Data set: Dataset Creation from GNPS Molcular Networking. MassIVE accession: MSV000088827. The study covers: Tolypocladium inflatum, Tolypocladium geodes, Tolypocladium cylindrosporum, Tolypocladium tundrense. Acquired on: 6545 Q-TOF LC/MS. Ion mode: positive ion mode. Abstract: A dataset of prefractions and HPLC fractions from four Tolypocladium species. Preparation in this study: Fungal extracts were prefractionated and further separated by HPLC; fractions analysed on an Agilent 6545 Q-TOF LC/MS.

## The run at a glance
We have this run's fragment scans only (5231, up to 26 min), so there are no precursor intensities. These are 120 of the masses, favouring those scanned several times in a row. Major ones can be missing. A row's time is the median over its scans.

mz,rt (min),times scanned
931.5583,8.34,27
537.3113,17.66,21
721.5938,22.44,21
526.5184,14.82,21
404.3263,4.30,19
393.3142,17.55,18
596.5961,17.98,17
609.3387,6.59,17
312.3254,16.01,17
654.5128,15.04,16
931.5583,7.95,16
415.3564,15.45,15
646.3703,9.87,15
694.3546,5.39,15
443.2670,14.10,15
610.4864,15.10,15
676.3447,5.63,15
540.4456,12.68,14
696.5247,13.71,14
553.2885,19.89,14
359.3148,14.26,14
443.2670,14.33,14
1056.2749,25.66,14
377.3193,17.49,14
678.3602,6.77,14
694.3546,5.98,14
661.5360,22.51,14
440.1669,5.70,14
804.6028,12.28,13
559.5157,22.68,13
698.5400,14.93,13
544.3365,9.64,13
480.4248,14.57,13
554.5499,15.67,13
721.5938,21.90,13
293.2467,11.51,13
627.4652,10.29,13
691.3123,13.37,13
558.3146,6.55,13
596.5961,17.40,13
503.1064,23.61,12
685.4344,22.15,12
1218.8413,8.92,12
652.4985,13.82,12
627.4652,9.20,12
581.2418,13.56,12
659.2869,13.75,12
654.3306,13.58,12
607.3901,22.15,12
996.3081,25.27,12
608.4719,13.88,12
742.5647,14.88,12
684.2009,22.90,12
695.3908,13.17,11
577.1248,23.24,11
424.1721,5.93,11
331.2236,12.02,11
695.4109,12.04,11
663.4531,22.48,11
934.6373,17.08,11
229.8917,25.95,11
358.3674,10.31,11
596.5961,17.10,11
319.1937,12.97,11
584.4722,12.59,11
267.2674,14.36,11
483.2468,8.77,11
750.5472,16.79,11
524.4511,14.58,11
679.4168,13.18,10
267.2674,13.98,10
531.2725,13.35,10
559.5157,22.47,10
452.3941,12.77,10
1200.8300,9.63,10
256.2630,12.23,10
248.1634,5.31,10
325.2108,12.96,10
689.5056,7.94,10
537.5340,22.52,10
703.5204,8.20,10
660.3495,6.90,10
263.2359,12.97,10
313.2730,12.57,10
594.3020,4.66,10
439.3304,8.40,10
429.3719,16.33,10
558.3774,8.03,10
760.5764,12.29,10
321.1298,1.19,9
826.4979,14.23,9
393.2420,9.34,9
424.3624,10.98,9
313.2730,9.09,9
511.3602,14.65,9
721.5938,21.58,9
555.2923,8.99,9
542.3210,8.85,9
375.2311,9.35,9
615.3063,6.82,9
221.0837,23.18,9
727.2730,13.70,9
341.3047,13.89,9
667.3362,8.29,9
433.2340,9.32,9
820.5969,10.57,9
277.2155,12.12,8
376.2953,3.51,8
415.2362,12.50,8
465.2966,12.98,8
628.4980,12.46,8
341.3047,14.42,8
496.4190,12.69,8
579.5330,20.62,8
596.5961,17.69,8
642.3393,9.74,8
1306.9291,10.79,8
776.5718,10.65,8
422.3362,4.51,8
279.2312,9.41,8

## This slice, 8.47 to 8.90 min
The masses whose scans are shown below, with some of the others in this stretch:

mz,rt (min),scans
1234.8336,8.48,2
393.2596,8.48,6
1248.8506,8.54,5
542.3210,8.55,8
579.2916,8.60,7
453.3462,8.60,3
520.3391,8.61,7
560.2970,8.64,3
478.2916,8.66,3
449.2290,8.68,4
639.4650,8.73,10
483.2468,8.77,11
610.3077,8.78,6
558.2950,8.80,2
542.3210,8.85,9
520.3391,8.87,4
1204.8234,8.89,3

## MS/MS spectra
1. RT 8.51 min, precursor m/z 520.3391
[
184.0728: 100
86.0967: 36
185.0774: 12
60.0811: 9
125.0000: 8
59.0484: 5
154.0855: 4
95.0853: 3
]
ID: [M+H]+ of C26H50NO7P. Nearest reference: LPC 18:2; the fit is partial.
Peak assignments:
- 86.0967: C5H12N+
- 125.0000: C2H6O4P+
- 184.0728: C5H15NO4P+

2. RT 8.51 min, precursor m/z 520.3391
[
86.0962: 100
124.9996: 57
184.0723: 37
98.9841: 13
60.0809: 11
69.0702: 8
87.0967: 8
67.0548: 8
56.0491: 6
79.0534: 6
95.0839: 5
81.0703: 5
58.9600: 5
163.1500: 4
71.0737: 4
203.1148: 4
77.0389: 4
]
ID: C26H51NO7P+; most likely C26H51NO7P as [M]+. No structure assigned. (p = 0.77). Likely class: Glycerophospholipids.
Peak assignments:
- 56.0491: C3H6N+
- 60.0809: C3H10N+
- 67.0548: C5H7+
- 69.0702: C5H9+
- 79.0534: C6H7+
- 81.0703: C6H9+
- 86.0962: C5H12N+
- 98.9841: H4O4P+
- 124.9996: C2H6O4P+
- 184.0723: C5H15NO4P+

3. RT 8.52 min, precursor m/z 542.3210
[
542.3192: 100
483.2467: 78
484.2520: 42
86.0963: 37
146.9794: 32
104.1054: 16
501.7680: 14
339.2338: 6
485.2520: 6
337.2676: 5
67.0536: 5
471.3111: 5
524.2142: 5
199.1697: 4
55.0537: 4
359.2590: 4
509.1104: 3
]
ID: Appears at about the same time as scan 1, and the two masses fit one molecule, C26H50NO7P, as [M+H]+ there and [M+Na]+ here. So this ion is probably C26H50NNaO7P+.
Peak assignments:
- 55.0537: C4H7+
- 67.0536: C5H7+
- 86.0963: C5H12N+
- 199.1697: C12H23O2+
- 359.2590: C23H35O3+
- 483.2467: C23H41NaO7P+ (loss of C3H9N)
- 542.3192: C26H50NNaO7P+ precursor

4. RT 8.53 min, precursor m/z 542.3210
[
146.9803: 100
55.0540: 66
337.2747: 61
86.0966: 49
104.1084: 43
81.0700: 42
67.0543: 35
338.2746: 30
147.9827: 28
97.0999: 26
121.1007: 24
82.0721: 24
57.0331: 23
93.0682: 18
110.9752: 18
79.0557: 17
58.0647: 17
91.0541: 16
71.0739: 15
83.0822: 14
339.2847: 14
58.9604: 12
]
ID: Elutes with scan 1, and the two masses fit one molecule, C26H50NO7P, as [M+H]+ there and [M+Na]+ here. The ion is then C26H50NNaO7P+.
Peak assignments:
- 55.0540: C4H7+
- 57.0331: C3H5O+
- 58.0647: C3H8N+
- 67.0543: C5H7+
- 81.0700: C6H9+
- 86.0966: C5H12N+
- 91.0541: C7H7+
- 121.1007: C9H13+
- 337.2747: C21H37O3+
- 339.2847: C19H40NaO3+

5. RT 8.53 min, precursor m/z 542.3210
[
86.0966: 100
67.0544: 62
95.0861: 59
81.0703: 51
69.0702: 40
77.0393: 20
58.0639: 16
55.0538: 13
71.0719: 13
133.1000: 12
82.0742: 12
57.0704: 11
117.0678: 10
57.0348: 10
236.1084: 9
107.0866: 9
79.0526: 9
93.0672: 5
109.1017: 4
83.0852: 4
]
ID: Comes out with scan 1, and the two masses fit one molecule, C26H50NO7P, as [M+H]+ there and [M+Na]+ here. Tentatively the lipid LPC 18:2 (C26H50NO7P, [M+Na]+). A better scan would help confirm this. (p = 0.53).
Peak assignments:
- 55.0538: C4H7+
- 57.0704: C4H9+
- 67.0544: C5H7+
- 69.0702: C5H9+
- 77.0393: C6H5+
- 81.0703: C6H9+
- 83.0852: C6H11+
- 86.0966: C5H12N+
- 95.0861: C7H11+
- 109.1017: C8H13+
- 133.1000: C10H13+

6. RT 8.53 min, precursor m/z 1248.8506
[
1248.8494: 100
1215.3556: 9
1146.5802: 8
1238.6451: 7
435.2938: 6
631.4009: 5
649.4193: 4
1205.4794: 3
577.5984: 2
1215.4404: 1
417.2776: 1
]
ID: Best ion formula, uncertain: C63H114N11O14+. A better scan would help confirm this.

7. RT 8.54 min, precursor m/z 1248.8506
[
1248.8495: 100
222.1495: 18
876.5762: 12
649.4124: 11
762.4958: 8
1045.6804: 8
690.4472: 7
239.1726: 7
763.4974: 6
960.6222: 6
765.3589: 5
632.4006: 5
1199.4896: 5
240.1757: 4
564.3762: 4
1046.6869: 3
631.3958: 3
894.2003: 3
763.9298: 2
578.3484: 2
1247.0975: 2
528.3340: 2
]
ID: Best ion formula, uncertain: C63H114N11O14+. (p = 0.58). Likely class: Peptidomimetics.
Peak assignments:
- 222.1495: C13H20NO2+
- 1248.8495: C63H114N11O14+ precursor
Structure candidates for C63H113N11O14 [M+H]+, most likely first:
- CC=CCC(C)C(O)C1C(=O)NC(CC)C(=O)N(C)C(CO)C(=O)N(C)C(CC(C)(C)O)C(=O)NC(C(C)C)C(=O)N(C)C(CC(C)C)C(=O)NC(C)C(=O)NC(C)C(=O)N(C)C(CC(C)C)C(=O)N(C)C(CC(C)C)C(=O)N(C)C(C(C)C)C(=O)N1C, p=0.38
- CC=CCC(C)C(O)C1C(=O)NC(CC)C(=O)N(C)C(CO)C(=O)N(C)C(C(C)COC)C(=O)NC(C(C)C)C(=O)N(C)C(CC(C)C)C(=O)NC(C)C(=O)NC(C)C(=O)N(C)C(CC(C)C)C(=O)N(C)C(CC(C)C)C(=O)N(C)C(C(C)C)C(=O)N1C, p=0.04
- not listed, p=0.58

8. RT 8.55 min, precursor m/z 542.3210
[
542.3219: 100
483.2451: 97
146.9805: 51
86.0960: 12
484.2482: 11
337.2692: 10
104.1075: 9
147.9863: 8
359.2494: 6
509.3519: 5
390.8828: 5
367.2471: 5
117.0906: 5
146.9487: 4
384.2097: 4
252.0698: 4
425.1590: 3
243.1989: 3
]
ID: Comes out with scan 1, and together they fit one molecule, C26H50NO7P, as [M+H]+ there and [M+Na]+ here. That would make the ion C26H50NNaO7P+.
Peak assignments:
- 86.0960: C5H12N+
- 104.1075: C5H14NO+
- 117.0906: C6H13O2+
- 337.2692: C19H38NaO3+
- 483.2451: C23H41NaO7P+ (loss of C3H9N)
- 542.3219: C26H50NNaO7P+ precursor

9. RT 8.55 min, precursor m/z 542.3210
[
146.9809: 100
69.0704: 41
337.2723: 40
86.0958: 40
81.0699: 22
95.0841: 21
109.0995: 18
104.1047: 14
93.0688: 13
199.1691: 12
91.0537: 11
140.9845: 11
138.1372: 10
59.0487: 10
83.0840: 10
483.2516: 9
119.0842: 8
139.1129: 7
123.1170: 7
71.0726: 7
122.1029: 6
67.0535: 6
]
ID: Elutes with scan 1, and the two masses fit one molecule, C26H50NO7P, as [M+H]+ there and [M+Na]+ here. Tentatively the lipid LPC 18:2 (C26H50NO7P, [M+Na]+). A better scan would help confirm this. (p = 0.53).
Peak assignments:
- 59.0487: C3H7O+
- 67.0535: C5H7+
- 69.0704: C5H9+
- 81.0699: C6H9+
- 86.0958: C5H12N+
- 91.0537: C7H7+
- 93.0688: C7H9+
- 123.1170: C9H15+
- 146.9809: C2H5NaO4P+
- 199.1691: C12H23O2+

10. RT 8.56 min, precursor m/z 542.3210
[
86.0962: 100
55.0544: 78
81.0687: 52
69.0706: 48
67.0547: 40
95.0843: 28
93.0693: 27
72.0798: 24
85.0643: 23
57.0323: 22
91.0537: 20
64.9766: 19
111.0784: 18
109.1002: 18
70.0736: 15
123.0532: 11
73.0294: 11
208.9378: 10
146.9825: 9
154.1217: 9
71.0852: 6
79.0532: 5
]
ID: Appears at about the same time as scan 1, and together they fit one molecule, C26H50NO7P, as [M+H]+ there and [M+Na]+ here. Tentatively the lipid LPC 18:2 (C26H50NO7P, [M+Na]+). A better scan would help confirm this. (p = 0.53).
Peak assignments:
- 55.0544: C4H7+
- 67.0547: C5H7+
- 69.0706: C5H9+
- 71.0852: C5H11+
- 72.0798: C4H10N+
- 79.0532: C6H7+
- 85.0643: C5H9O+
- 86.0962: C5H12N+
- 91.0537: C7H7+
- 93.0693: C7H9+
- 109.1002: C8H13+
- 111.0784: C5H12NaO+
- 146.9825: C2H5NaO4P+
- 154.1217: C9H16NO+

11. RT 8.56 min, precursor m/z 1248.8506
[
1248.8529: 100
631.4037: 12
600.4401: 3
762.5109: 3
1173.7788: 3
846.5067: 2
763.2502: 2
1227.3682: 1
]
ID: Best ion formula, uncertain: C63H114N11O14+. A better scan would help confirm this.

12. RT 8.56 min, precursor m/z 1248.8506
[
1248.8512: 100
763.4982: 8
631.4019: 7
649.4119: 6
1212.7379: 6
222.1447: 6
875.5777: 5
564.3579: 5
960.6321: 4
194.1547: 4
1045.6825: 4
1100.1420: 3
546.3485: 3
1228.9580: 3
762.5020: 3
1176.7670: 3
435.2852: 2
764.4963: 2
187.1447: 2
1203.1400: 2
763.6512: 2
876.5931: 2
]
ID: Best ion formula, uncertain: C63H114N11O14+. (p = 0.83).
Peak assignments:
- 187.1447: C9H19N2O2+
- 194.1547: C12H20NO+
- 1176.7670: C59H104N10O14+•
- 1248.8512: C63H114N11O14+ precursor

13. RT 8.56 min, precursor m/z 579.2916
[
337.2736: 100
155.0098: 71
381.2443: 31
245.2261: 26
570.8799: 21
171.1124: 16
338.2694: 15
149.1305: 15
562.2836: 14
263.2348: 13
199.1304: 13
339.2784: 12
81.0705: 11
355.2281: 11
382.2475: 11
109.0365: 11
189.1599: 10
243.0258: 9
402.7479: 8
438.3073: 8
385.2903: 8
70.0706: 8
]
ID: Tentatively the lipid LPI 18:2 (C27H49O12P, [M+H-H2O]+). (p = 0.58).
Peak assignments:
- 81.0705: C6H9+
- 155.0098: C3H8O5P+
- 243.0258: C6H12O8P+
- 245.2261: C18H29+
- 337.2736: C21H37O3+
- 381.2443: C25H33O3+

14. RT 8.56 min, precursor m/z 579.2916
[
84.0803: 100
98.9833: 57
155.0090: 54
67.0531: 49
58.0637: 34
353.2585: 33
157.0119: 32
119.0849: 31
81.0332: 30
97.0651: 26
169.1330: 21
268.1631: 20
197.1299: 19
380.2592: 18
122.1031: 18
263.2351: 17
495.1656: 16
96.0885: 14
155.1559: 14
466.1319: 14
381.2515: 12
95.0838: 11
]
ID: Small ions: 119.0849 C9H11+, 97.0651 C6H9O+, 84.0803 C5H10N+.

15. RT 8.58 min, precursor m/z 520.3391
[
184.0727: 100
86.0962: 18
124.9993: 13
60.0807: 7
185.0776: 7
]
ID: Probably LPC 18:2, C26H50NO7P, as [M+H]+. (p = 0.83).
Peak assignments:
- 60.0807: C3H10N+
- 86.0962: C5H12N+
- 124.9993: C2H6O4P+
- 184.0727: C5H15NO4P+

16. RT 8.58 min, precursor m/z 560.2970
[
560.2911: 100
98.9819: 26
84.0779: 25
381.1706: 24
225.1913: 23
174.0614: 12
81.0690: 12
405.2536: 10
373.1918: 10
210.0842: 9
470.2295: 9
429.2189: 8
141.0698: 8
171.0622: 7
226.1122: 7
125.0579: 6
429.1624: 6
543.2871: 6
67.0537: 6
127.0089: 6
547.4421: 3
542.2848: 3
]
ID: Small ions: 141.0698 C11H9+, 81.0690 C6H9+, 67.0537 C5H7+.

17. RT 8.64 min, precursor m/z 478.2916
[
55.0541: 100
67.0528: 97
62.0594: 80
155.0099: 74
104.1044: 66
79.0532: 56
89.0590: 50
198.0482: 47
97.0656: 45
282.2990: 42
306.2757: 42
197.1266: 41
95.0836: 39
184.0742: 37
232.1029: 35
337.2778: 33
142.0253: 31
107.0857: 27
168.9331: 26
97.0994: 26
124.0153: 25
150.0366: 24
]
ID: Ion formula C23H45NO7P+; adduct and structure open.

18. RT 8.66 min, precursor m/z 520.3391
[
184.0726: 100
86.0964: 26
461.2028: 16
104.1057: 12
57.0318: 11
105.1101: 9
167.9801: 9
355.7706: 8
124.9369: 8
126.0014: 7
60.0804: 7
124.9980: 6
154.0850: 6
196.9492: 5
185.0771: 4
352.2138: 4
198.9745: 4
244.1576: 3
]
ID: [M+H]+ of LPC 18:2, C26H50NO7P (rule-based lipid annotation).
Peak assignments:
- 60.0804: C3H10N+
- 86.0964: C5H12N+
- 184.0726: C5H15NO4P+

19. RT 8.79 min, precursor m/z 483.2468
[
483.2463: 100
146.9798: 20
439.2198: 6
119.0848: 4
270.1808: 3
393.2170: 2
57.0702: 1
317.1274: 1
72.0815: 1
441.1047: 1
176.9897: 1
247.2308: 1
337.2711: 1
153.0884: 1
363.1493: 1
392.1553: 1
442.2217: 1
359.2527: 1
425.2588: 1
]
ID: Small ions: 119.0848 C9H11+, 72.0815 C4H10N+, 57.0702 C4H9+.

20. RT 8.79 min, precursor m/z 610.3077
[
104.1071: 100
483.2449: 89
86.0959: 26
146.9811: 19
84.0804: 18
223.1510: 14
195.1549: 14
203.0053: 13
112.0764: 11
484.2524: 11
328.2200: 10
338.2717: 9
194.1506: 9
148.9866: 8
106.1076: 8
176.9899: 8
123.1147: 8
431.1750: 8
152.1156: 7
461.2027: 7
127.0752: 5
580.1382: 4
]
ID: Small ions: 112.0764 C6H10NO+, 104.1071 C5H14NO+, 86.0959 C5H12N+, 84.0804 C5H10N+.

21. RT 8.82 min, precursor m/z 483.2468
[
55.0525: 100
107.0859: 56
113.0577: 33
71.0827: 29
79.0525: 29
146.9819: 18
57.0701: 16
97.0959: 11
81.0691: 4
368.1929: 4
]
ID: Best ion formula, uncertain: C23H41NaO7P+. This ion alone may not settle the call. (p = 0.55).
Peak assignments:
- 57.0701: C4H9+
- 81.0691: C6H9+
- 107.0859: C8H11+
- 113.0577: C4H10NaO2+
- 146.9819: C2H5NaO4P+

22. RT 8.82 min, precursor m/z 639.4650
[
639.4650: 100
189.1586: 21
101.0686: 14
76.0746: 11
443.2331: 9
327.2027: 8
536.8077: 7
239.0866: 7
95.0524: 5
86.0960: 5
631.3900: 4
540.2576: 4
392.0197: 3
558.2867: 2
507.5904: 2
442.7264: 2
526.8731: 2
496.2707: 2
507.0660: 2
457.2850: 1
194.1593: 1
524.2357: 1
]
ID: Small ions: 86.0960 C5H12N+, 76.0746 C3H10NO+.

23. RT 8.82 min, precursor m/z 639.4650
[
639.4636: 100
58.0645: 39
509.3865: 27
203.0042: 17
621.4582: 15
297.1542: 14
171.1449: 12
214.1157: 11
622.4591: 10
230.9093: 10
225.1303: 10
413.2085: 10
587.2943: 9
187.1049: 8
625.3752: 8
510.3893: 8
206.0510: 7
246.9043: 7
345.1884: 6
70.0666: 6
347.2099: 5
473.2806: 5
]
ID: Small ions: 58.0645 C3H8N+.

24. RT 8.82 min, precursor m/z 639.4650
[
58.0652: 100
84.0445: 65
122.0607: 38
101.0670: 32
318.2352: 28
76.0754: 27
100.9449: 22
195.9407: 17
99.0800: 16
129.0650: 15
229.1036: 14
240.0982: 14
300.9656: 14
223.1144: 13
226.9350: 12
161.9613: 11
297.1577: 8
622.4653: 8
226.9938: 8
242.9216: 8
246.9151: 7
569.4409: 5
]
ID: Small ions: 129.0650 C5H9N2O2+, 122.0607 C7H8NO+, 84.0445 C4H6NO+, 76.0754 C3H10NO+, 58.0652 C3H8N+.

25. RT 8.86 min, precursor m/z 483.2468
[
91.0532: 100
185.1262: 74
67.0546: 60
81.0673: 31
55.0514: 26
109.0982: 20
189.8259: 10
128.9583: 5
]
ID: Best ion formula, uncertain: C23H41NaO7P+. This ion alone may not settle the call. (p = 0.68).
Peak assignments:
- 67.0546: C5H7+
- 91.0532: C7H7+

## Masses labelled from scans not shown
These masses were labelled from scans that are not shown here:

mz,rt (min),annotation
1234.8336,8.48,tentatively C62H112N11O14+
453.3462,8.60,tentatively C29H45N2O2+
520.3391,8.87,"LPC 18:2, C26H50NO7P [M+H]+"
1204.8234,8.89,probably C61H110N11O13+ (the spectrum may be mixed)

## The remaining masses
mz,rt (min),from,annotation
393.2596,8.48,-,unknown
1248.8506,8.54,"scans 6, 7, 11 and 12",tentatively C63H114N11O14+
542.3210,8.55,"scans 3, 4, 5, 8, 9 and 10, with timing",probably [M+Na]+ of the molecule that gives 520.3391 (likely LPC 18:2)
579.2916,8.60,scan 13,"tentatively LPI 18:2, C27H49O12P [M+H-H2O]+"
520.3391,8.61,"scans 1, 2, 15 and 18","likely LPC 18:2, C26H50NO7P [M+H]+"
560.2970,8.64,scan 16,unknown
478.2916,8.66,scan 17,probably C23H45NO7P+
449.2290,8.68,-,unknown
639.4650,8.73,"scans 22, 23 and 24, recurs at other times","unknown (perhaps background, or a peak's tail)"
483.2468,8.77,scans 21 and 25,tentatively C23H41NaO7P+
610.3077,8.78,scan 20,unknown
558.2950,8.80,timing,probably [M+K]+ of the molecule that gives 520.3391 (LPC 18:2)
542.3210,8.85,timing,probably [M+Na]+ of the molecule that gives 520.3391 (LPC 18:2)

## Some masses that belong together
- At 8.61 min, 2 masses probably come from one molecule, likely LPC 18:2 (C26H50NO7P): 520.3391 [M+H]+ and 542.3210 [M+Na]+.
- At 8.87 min, 3 masses probably come from one molecule, LPC 18:2 (C26H50NO7P): 520.3391 [M+H]+, 542.3210 [M+Na]+ and 558.2950 [M+K]+.